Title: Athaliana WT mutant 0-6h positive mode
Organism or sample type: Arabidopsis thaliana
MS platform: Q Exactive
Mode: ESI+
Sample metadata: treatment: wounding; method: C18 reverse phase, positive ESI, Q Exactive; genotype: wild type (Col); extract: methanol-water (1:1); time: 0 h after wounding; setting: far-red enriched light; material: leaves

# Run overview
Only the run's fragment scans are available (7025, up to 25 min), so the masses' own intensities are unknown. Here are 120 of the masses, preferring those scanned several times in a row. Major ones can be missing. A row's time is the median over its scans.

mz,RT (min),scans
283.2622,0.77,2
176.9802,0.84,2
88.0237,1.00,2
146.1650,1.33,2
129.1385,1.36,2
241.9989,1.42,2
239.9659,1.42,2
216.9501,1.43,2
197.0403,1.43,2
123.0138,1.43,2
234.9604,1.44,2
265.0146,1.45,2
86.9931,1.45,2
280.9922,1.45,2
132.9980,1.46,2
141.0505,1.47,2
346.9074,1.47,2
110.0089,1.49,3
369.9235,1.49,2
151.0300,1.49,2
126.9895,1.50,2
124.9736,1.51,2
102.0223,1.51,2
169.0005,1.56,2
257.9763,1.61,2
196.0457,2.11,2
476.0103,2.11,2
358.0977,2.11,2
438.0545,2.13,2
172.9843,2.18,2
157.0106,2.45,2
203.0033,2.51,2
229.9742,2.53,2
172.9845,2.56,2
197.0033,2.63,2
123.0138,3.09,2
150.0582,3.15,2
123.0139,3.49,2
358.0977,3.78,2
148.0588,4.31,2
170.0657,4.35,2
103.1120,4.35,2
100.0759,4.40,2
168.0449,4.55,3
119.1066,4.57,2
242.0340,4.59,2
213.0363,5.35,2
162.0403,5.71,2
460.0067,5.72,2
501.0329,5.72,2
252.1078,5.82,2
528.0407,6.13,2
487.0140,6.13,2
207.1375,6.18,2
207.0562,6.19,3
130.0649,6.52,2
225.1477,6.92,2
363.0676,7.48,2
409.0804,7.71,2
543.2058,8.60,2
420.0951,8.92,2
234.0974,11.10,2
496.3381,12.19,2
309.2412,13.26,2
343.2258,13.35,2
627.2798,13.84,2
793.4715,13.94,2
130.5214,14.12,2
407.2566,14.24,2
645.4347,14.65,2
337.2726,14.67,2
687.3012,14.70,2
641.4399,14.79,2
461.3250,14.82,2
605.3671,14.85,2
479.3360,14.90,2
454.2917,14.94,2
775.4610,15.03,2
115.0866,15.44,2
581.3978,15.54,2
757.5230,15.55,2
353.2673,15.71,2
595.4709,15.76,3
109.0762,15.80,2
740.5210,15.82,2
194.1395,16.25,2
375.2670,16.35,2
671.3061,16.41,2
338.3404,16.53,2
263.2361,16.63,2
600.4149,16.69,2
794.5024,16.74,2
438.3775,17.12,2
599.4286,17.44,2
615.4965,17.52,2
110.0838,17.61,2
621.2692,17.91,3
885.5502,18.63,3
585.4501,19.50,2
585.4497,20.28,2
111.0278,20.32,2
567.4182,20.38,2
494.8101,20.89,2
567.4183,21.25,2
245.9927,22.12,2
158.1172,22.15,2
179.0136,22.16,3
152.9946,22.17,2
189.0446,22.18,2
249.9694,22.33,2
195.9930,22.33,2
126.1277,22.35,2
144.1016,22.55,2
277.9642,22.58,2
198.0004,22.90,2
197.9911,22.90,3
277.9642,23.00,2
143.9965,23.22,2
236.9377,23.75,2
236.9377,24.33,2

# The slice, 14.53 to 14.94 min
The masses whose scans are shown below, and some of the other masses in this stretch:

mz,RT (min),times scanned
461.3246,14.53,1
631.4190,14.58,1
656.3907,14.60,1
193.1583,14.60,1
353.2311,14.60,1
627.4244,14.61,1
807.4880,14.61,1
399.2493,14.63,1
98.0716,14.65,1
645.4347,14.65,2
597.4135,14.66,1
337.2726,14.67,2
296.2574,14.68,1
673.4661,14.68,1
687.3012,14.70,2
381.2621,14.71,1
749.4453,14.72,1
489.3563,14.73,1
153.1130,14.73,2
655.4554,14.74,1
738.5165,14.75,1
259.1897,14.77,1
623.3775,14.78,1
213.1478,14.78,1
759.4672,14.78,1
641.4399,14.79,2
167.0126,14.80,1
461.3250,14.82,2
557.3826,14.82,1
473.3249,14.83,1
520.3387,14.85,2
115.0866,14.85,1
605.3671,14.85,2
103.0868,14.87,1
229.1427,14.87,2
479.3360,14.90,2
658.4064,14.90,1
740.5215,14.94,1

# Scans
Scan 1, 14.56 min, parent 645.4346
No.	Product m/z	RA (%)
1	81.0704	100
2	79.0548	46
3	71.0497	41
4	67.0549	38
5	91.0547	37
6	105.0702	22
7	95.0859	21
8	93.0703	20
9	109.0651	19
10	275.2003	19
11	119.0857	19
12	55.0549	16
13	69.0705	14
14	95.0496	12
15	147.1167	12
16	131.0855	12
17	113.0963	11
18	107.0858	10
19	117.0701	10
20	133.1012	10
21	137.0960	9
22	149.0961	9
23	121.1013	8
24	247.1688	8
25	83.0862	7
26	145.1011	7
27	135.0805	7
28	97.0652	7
The ion is C38H61O8+. Estimated probability 0.93.
Peaks:
  55.0549 = C4H7+
  67.0549 = C5H7+
  69.0705 = C5H9+
  71.0497 = C4H7O+
  79.0548 = C6H7+
  81.0704 = C6H9+
  83.0862 = C6H11+
  91.0547 = C7H7+
  93.0703 = C7H9+
  95.0496 = C6H7O+
  95.0859 = C7H11+
  97.0652 = C6H9O+
  105.0702 = C8H9+
  107.0858 = C8H11+
  109.0651 = C7H9O+
  113.0963 = C7H13O+
  117.0701 = C9H9+
  119.0857 = C9H11+
  121.1013 = C9H13+
  131.0855 = C10H11+
  133.1012 = C10H13+
  135.0805 = C9H11O+
  137.0960 = C9H13O+
  145.1011 = C11H13+
  147.1167 = C11H15+
  149.0961 = C10H13O+
  275.2003 = C18H27O2+

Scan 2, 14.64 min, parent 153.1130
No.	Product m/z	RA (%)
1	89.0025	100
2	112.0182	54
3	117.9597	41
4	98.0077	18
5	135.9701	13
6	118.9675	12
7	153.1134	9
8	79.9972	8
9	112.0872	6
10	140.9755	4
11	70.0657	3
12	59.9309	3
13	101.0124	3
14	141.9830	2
Tentative composition C7H13N4+. Some main peaks are unassigned, so the spectrum may be mixed.

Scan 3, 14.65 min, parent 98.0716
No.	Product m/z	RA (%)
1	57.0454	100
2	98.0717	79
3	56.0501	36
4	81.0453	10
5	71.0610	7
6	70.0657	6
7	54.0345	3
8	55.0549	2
Tentative composition C4H8N3+. Estimated probability 0.90.
Peaks:
  56.0501 = C3H6N+ loss of CH2N2
  57.0454 = C2H5N2+ loss of C2H3N
  71.0610 = C3H7N2+ loss of HCN
  81.0453 = C4H5N2+ loss of NH3
  98.0717 = precursor

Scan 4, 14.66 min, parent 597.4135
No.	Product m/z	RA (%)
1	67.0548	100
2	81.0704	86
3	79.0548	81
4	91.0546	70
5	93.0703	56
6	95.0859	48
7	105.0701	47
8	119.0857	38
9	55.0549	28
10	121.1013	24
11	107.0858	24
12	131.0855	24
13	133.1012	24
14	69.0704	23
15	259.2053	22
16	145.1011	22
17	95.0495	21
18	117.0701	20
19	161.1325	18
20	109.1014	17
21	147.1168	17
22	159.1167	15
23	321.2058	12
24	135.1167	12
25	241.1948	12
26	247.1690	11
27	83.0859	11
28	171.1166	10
Tentative composition C37H57O6+. A better scan would help confirm this. Estimated probability 0.78.
Peaks:
  55.0549 = C4H7+
  67.0548 = C5H7+
  69.0704 = C5H9+
  79.0548 = C6H7+
  81.0704 = C6H9+
  83.0859 = C6H11+
  91.0546 = C7H7+
  93.0703 = C7H9+
  95.0495 = C6H7O+
  95.0859 = C7H11+
  105.0701 = C8H9+
  107.0858 = C8H11+
  109.1014 = C8H13+
  117.0701 = C9H9+
  119.0857 = C9H11+
  121.1013 = C9H13+
  131.0855 = C10H11+
  133.1012 = C10H13+
  135.1167 = C10H15+
  145.1011 = C11H13+
  147.1168 = C11H15+
  159.1167 = C12H15+
  161.1325 = C12H17+
  171.1166 = C13H15+
  241.1948 = C18H25+
  247.1690 = C16H23O2+
  259.2053 = C18H27O+
  321.2058 = C19H29O4+

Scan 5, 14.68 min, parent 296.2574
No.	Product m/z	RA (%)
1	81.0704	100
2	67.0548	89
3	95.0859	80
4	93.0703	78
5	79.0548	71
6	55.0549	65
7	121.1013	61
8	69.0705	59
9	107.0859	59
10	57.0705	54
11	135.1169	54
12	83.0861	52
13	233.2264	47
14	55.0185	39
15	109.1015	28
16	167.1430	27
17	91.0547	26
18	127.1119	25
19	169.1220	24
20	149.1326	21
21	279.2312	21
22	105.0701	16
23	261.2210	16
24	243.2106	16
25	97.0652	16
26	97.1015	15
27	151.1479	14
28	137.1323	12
The ion is C18H34NO2+. Estimated probability 0.98.
Peaks:
  55.0185 = C3H3O+
  55.0549 = C4H7+
  57.0705 = C4H9+
  67.0548 = C5H7+
  69.0705 = C5H9+
  79.0548 = C6H7+
  81.0704 = C6H9+
  83.0861 = C6H11+
  91.0547 = C7H7+
  93.0703 = C7H9+
  95.0859 = C7H11+
  97.0652 = C6H9O+ loss of C12H25NO
  97.1015 = C7H13+ loss of C11H21NO2
  105.0701 = C8H9+
  107.0859 = C8H11+ loss of C10H23NO2
  109.1015 = C8H13+ loss of C10H21NO2
  121.1013 = C9H13+ loss of C9H21NO2
  127.1119 = C8H15O+ loss of C10H19NO
  135.1169 = C10H15+ loss of C8H19NO2
  137.1323 = C10H17+ loss of C8H17NO2
  149.1326 = C11H17+ loss of C7H17NO2
  151.1479 = C11H19+ loss of C7H15NO2
  167.1430 = C11H19O+ loss of C7H15NO
  169.1220 = C10H17O2+ loss of C8H17N
  233.2264 = C17H29+ loss of CH5NO2
  243.2106 = C18H27+ loss of 2 H2O + NH3
  261.2210 = C18H29O+ loss of H2O + NH3

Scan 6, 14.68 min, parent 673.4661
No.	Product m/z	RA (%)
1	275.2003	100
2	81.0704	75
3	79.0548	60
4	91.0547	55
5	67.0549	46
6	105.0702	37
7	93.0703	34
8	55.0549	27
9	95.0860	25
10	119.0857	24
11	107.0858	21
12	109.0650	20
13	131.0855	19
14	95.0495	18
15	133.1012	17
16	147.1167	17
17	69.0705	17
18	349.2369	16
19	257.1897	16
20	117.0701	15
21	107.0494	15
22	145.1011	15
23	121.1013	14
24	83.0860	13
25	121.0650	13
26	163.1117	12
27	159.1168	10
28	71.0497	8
Tentative composition C40H65O8+. Estimated probability 0.78.
Peaks:
  55.0549 = C4H7+
  67.0549 = C5H7+
  69.0705 = C5H9+
  71.0497 = C4H7O+
  79.0548 = C6H7+
  81.0704 = C6H9+
  83.0860 = C6H11+
  91.0547 = C7H7+
  93.0703 = C7H9+
  95.0495 = C6H7O+
  95.0860 = C7H11+
  105.0702 = C8H9+
  107.0494 = C7H7O+
  107.0858 = C8H11+
  109.0650 = C7H9O+
  117.0701 = C9H9+
  119.0857 = C9H11+
  121.0650 = C8H9O+
  121.1013 = C9H13+
  131.0855 = C10H11+
  133.1012 = C10H13+
  145.1011 = C11H13+
  147.1167 = C11H15+
  159.1168 = C12H15+
  163.1117 = C11H15O+
  257.1897 = C18H25O+
  275.2003 = C18H27O2+
  349.2369 = C21H33O4+

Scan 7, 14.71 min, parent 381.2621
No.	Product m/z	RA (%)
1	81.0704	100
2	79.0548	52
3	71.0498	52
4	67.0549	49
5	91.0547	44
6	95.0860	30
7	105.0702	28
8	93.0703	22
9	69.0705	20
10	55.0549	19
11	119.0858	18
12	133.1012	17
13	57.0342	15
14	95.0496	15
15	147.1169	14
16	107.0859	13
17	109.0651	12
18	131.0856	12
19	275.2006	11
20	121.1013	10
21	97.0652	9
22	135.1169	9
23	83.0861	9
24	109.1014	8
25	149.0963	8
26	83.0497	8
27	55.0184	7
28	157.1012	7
The ion is C22H37O5+. Estimated probability 0.99.
Peaks:
  55.0184 = C3H3O+
  55.0549 = C4H7+
  57.0342 = C3H5O+
  67.0549 = C5H7+
  69.0705 = C5H9+
  71.0498 = C4H7O+
  79.0548 = C6H7+
  81.0704 = C6H9+
  83.0497 = C5H7O+
  83.0861 = C6H11+
  91.0547 = C7H7+
  93.0703 = C7H9+
  95.0496 = C6H7O+
  95.0860 = C7H11+
  97.0652 = C6H9O+
  105.0702 = C8H9+
  107.0859 = C8H11+
  109.0651 = C7H9O+
  109.1014 = C8H13+
  119.0858 = C9H11+
  121.1013 = C9H13+
  131.0856 = C10H11+
  133.1012 = C10H13+
  135.1169 = C10H15+
  147.1169 = C11H15+
  149.0963 = C10H13O+
  157.1012 = C12H13+
  275.2006 = C18H27O2+ loss of C4H10O3

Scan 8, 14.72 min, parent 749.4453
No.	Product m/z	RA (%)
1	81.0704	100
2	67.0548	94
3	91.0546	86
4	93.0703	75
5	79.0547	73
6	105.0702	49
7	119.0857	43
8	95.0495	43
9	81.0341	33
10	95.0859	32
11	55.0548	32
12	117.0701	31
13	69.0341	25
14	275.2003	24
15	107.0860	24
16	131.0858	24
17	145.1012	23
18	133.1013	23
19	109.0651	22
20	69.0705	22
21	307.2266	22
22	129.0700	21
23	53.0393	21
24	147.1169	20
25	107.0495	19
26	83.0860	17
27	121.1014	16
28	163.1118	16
Tentative composition C41H65O12+. Estimated probability 0.78.
Peaks:
  53.0393 = C4H5+
  55.0548 = C4H7+
  67.0548 = C5H7+
  69.0341 = C4H5O+
  69.0705 = C5H9+
  79.0547 = C6H7+
  81.0341 = C5H5O+
  81.0704 = C6H9+
  83.0860 = C6H11+
  91.0546 = C7H7+
  93.0703 = C7H9+
  95.0495 = C6H7O+
  95.0859 = C7H11+
  105.0702 = C8H9+
  107.0495 = C7H7O+
  107.0860 = C8H11+
  109.0651 = C7H9O+
  117.0701 = C9H9+
  119.0857 = C9H11+
  121.1014 = C9H13+
  129.0700 = C10H9+
  131.0858 = C10H11+
  133.1013 = C10H13+
  145.1012 = C11H13+
  147.1169 = C11H15+
  163.1118 = C11H15O+
  275.2003 = C18H27O2+
  307.2266 = C19H31O3+

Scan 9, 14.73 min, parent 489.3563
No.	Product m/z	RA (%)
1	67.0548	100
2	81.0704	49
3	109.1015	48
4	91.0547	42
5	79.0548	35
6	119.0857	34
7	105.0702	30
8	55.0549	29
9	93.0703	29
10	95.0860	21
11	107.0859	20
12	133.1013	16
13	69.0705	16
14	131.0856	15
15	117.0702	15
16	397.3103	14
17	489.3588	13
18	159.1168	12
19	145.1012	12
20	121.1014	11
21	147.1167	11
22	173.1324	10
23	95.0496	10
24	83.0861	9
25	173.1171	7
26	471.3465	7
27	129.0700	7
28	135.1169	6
The ion is C30H49O5+. Estimated probability 1.00.
Peaks:
  55.0549 = C4H7+
  67.0548 = C5H7+
  69.0705 = C5H9+
  79.0548 = C6H7+
  81.0704 = C6H9+
  83.0861 = C6H11+
  91.0547 = C7H7+
  93.0703 = C7H9+
  95.0496 = C6H7O+
  95.0860 = C7H11+
  105.0702 = C8H9+
  107.0859 = C8H11+
  109.1015 = C8H13+
  117.0702 = C9H9+
  119.0857 = C9H11+
  121.1014 = C9H13+
  129.0700 = C10H9+
  131.0856 = C10H11+
  133.1013 = C10H13+
  135.1169 = C10H15+
  145.1012 = C11H13+
  147.1167 = C11H15+
  159.1168 = C12H15+
  173.1171 = C9H17O3+
  173.1324 = C13H17+
  397.3103 = C27H41O2+ loss of C3H8O3
  471.3465 = C30H47O4+ loss of H2O
  489.3588 = precursor

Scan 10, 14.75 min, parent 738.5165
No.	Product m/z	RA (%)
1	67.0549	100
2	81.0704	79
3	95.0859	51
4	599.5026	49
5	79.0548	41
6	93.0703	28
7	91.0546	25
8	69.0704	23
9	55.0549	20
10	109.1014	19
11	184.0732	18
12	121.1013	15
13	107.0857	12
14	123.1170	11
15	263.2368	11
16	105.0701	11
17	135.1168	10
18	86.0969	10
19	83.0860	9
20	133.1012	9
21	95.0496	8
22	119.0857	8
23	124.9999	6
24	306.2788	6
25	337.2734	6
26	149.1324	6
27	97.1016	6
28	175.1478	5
Fragments with one fitting formula: 149.1324 C11H17+, 135.1168 C10H15+, 133.1012 C10H13+, 123.1170 C9H15+, 121.1013 C9H13+, 119.0857 C9H11+, 109.1014 C8H13+, 107.0857 C8H11+, 105.0701 C8H9+, 97.1016 C7H13+, 95.0859 C7H11+, 95.0496 C6H7O+, 93.0703 C7H9+, 91.0546 C7H7+, 86.0969 C5H12N+, 83.0860 C6H11+, 81.0704 C6H9+, 79.0548 C6H7+, 69.0704 C5H9+, 67.0549 C5H7+, 55.0549 C4H7+. Commonly read as 91.0546 (benzyl or tropylium), though other structures fit. Candidate ion formulas, none certain: C41H72NO10+, score 0.17.

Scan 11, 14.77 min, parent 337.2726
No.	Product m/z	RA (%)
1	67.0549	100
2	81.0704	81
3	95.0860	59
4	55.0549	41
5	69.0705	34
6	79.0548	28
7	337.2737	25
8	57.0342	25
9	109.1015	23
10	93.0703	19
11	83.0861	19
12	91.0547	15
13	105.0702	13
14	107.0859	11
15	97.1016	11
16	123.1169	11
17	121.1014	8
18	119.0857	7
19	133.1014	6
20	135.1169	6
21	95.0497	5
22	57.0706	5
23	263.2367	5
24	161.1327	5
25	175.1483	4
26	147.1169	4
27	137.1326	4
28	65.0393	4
[M+H-H2O]+ of MG 18:2, C21H38O4. Estimated probability 0.91.
Peaks:
  55.0549 = C4H7+
  57.0342 = C3H5O+
  57.0706 = C4H9+
  67.0549 = C5H7+
  69.0705 = C5H9+
  79.0548 = C6H7+
  81.0704 = C6H9+
  83.0861 = C6H11+
  91.0547 = C7H7+
  93.0703 = C7H9+
  95.0497 = C6H7O+
  95.0860 = C7H11+
  97.1016 = C7H13+
  105.0702 = C8H9+
  107.0859 = C8H11+
  109.1015 = C8H13+
  119.0857 = C9H11+
  121.1014 = C9H13+
  123.1169 = C9H15+
  133.1014 = C10H13+
  135.1169 = C10H15+
  161.1327 = C12H17+ loss of C9H20O3
  263.2367 = C18H31O+ loss of C3H6O2
  337.2737 = precursor

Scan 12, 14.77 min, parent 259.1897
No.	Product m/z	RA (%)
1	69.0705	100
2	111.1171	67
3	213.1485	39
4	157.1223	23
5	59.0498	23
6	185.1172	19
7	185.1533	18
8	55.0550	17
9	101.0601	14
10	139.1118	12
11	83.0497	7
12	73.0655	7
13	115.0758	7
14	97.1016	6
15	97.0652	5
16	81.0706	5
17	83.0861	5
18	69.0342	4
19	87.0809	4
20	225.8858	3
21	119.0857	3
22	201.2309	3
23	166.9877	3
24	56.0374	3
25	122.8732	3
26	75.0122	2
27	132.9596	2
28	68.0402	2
Likely formula C14H26O4 ([M+H]+, ion C14H27O4+). Estimated probability 0.99. Likely class: Fatty Acyls.
Peaks:
  55.0550 = C4H7+
  59.0498 = C3H7O+
  69.0705 = C5H9+ loss of C9H18O4
  73.0655 = C4H9O+ loss of C10H18O3
  81.0706 = C6H9+ loss of C8H18O4
  83.0497 = C5H7O+ loss of C9H20O3
  83.0861 = C6H11+ loss of C8H16O4
  97.0652 = C6H9O+ loss of C8H18O3
  97.1016 = C7H13+ loss of C7H14O4
  101.0601 = C5H9O2+ loss of C9H18O2
  111.1171 = C8H15+ loss of C6H12O4
  115.0758 = C6H11O2+ loss of C8H16O2
  139.1118 = C9H15O+ loss of C5H12O3
  157.1223 = C9H17O2+ loss of C5H10O2
  185.1172 = C10H17O3+ loss of C4H10O
  185.1533 = C11H21O2+ loss of C3H6O2
  213.1485 = C12H21O3+ loss of C2H6O

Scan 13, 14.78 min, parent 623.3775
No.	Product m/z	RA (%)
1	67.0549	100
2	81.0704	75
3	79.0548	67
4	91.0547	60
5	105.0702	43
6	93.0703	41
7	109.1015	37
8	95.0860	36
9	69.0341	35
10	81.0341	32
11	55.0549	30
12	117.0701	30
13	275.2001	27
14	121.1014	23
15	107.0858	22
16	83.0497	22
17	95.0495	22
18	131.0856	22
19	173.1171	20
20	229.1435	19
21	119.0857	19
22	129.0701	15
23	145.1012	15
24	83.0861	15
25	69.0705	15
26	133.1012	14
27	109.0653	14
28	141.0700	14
Tentative composition C34H55O10+. Estimated probability 0.56.
Peaks:
  55.0549 = C4H7+
  67.0549 = C5H7+
  69.0341 = C4H5O+
  69.0705 = C5H9+
  79.0548 = C6H7+
  81.0341 = C5H5O+
  81.0704 = C6H9+
  83.0497 = C5H7O+
  83.0861 = C6H11+
  91.0547 = C7H7+
  93.0703 = C7H9+
  95.0495 = C6H7O+
  95.0860 = C7H11+
  105.0702 = C8H9+
  107.0858 = C8H11+
  109.0653 = C7H9O+
  109.1015 = C8H13+
  117.0701 = C9H9+
  119.0857 = C9H11+
  121.1014 = C9H13+
  129.0701 = C10H9+
  131.0856 = C10H11+
  133.1012 = C10H13+
  141.0700 = C11H9+
  145.1012 = C11H13+
  173.1171 = C9H17O3+
  229.1435 = C12H21O4+

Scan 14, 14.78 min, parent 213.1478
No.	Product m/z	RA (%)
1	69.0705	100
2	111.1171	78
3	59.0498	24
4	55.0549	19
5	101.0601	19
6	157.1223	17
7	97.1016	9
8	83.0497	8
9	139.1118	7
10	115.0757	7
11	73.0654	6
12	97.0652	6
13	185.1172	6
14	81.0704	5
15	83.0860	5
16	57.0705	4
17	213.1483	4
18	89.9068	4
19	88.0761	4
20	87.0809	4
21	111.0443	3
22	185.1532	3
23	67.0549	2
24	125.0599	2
The ion is C12H21O3+. Estimated probability 1.00.
Peaks:
  55.0549 = C4H7+ loss of C8H14O3
  59.0498 = C3H7O+ loss of C9H14O2
  69.0705 = C5H9+ loss of C7H12O3
  73.0654 = C4H9O+ loss of C8H12O2
  81.0704 = C6H9+ loss of C6H12O3
  83.0497 = C5H7O+ loss of C7H14O2
  83.0860 = C6H11+ loss of C6H10O3
  97.0652 = C6H9O+ loss of C6H12O2
  97.1016 = C7H13+ loss of C5H8O3
  101.0601 = C5H9O2+ loss of C7H12O
  111.1171 = C8H15+ loss of C4H6O3
  115.0757 = C6H11O2+ loss of C6H10O
  139.1118 = C9H15O+ loss of C3H6O2
  157.1223 = C9H17O2+ loss of C3H4O
  185.1172 = C10H17O3+ loss of C2H4
  213.1483 = precursor

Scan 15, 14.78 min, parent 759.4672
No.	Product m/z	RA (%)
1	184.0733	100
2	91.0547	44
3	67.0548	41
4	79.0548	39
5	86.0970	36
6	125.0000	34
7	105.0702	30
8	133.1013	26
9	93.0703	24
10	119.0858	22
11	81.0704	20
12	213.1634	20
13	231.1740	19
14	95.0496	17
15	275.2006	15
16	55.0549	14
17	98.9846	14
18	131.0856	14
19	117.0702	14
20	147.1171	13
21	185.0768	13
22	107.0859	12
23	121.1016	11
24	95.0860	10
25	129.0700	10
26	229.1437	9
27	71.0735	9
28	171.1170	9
Fragments with one fitting formula: 171.1170 C13H15+, 147.1171 C11H15+, 133.1013 C10H13+, 131.0856 C10H11+, 129.0700 C10H9+, 121.1016 C9H13+, 119.0858 C9H11+, 117.0702 C9H9+, 107.0859 C8H11+, 105.0702 C8H9+, 95.0860 C7H11+, 95.0496 C6H7O+, 93.0703 C7H9+, 91.0547 C7H7+, 86.0970 C5H12N+, 81.0704 C6H9+, 79.0548 C6H7+, 67.0548 C5H7+, 55.0549 C4H7+. Commonly read as 91.0547 (benzyl or tropylium), though other structures fit.

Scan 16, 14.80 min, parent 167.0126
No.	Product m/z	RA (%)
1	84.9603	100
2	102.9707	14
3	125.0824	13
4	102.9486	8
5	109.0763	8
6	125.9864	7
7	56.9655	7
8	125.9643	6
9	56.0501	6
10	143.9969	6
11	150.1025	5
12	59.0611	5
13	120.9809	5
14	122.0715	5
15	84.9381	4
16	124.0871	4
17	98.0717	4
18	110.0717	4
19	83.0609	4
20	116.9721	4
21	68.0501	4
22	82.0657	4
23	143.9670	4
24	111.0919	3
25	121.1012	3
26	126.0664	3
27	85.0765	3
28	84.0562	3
Likely inorganic or metal-containing ion. A better scan would help confirm this. Estimated probability 0.78.

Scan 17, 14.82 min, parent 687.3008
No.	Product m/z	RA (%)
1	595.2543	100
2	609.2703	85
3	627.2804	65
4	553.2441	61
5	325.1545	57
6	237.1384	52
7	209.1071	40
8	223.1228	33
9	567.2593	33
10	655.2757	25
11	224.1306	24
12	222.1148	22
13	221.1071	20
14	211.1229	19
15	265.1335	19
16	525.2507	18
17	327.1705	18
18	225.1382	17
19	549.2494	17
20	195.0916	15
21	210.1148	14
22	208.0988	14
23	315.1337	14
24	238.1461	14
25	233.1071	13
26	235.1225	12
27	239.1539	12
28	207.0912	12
Likely formula C37H42N4O9 ([M+H]+, ion C37H43N4O9+). Estimated probability 0.77. Likely class: Tetrapyrroles and derivatives.
Peaks:
  195.0916 = C13H11N2+
  209.1071 = C14H13N2+
  210.1148 = C14H14N2+•
  211.1229 = C14H15N2+
  221.1071 = C15H13N2+
  222.1148 = C15H14N2+•
  223.1228 = C15H15N2+
  224.1306 = C15H16N2+•
  233.1071 = C16H13N2+
  237.1384 = C16H17N2+
  238.1461 = C16H18N2+•
  239.1539 = C16H19N2+
  265.1335 = C17H17N2O+
  315.1337 = C17H19N2O4+
  325.1545 = C19H21N2O3+
  327.1705 = C19H23N2O3+
  525.2507 = C31H33N4O4+ loss of C6H10O5
  627.2804 = C35H39N4O7+ loss of C2H4O2
  655.2757 = C36H39N4O8+ loss of CH4O

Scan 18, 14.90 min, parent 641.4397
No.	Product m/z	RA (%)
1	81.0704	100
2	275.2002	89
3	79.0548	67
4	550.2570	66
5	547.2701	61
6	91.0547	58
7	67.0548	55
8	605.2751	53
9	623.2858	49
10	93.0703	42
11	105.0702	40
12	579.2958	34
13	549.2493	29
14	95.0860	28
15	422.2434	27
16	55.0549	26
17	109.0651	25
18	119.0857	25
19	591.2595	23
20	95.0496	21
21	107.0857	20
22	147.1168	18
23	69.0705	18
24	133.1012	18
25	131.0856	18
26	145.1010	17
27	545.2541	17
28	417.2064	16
Tentative composition C39H61O7+. A better scan would help confirm this. Estimated probability 0.70.
Peaks:
  55.0549 = C4H7+
  67.0548 = C5H7+
  69.0705 = C5H9+
  79.0548 = C6H7+
  81.0704 = C6H9+
  91.0547 = C7H7+
  93.0703 = C7H9+
  95.0496 = C6H7O+
  95.0860 = C7H11+
  105.0702 = C8H9+
  107.0857 = C8H11+
  109.0651 = C7H9O+
  119.0857 = C9H11+
  131.0856 = C10H11+
  133.1012 = C10H13+
  145.1010 = C11H13+
  147.1168 = C11H15+
  275.2002 = C18H27O2+
Ranked candidates for C39H60O7 [M+H]+:
  CCC=CCC1C(=O)C=CC1CCCCCCCC(=O)OCC(CO)OC(=O)CCCCCCCC1C=CC(=O)C1CC=CCC (in silico) 0.08
  CCC=CCC1C(=O)C=CC1CCCCCCCC(=O)OCC(O)COC(=O)CCCCCCCC1C=CC(=O)C1CC=CCC (in silico) 0.03
  something else 0.89

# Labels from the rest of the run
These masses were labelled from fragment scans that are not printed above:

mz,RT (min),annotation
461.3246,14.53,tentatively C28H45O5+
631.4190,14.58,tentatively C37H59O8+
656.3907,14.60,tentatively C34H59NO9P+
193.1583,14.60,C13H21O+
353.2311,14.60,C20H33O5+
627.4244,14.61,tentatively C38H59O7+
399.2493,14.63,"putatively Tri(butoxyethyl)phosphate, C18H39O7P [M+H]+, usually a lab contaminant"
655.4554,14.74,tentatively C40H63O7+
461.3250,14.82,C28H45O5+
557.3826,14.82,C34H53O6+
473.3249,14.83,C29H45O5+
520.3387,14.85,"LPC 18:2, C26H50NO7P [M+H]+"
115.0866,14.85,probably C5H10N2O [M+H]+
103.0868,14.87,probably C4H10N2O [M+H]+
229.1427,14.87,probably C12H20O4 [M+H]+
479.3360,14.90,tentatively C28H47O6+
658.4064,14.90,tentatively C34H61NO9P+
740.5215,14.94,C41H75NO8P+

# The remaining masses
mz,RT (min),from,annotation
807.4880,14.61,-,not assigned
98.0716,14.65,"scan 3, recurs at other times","tentatively C4H8N3+ (perhaps background, or a peak's tail)"
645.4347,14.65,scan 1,C38H61O8+
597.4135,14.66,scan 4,tentatively C37H57O6+
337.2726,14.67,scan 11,"MG 18:2, C21H38O4 [M+H-H2O]+"
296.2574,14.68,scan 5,C18H34NO2+
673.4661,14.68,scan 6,tentatively C40H65O8+
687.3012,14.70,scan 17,probably C37H42N4O9 [M+H]+
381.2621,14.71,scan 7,C22H37O5+
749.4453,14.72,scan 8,tentatively C41H65O12+
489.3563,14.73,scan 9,C30H49O5+
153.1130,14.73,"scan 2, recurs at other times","tentatively C7H13N4+ (the spectrum may be mixed) (perhaps background, or a peak's tail)"
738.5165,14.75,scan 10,not assigned
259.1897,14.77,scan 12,probably C14H26O4 [M+H]+
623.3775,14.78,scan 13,tentatively C34H55O10+
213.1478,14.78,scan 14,C12H21O3+
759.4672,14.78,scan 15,not assigned
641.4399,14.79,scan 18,tentatively C39H61O7+
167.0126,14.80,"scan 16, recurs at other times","probably an inorganic or metal-containing ion (perhaps background, or a peak's tail)"
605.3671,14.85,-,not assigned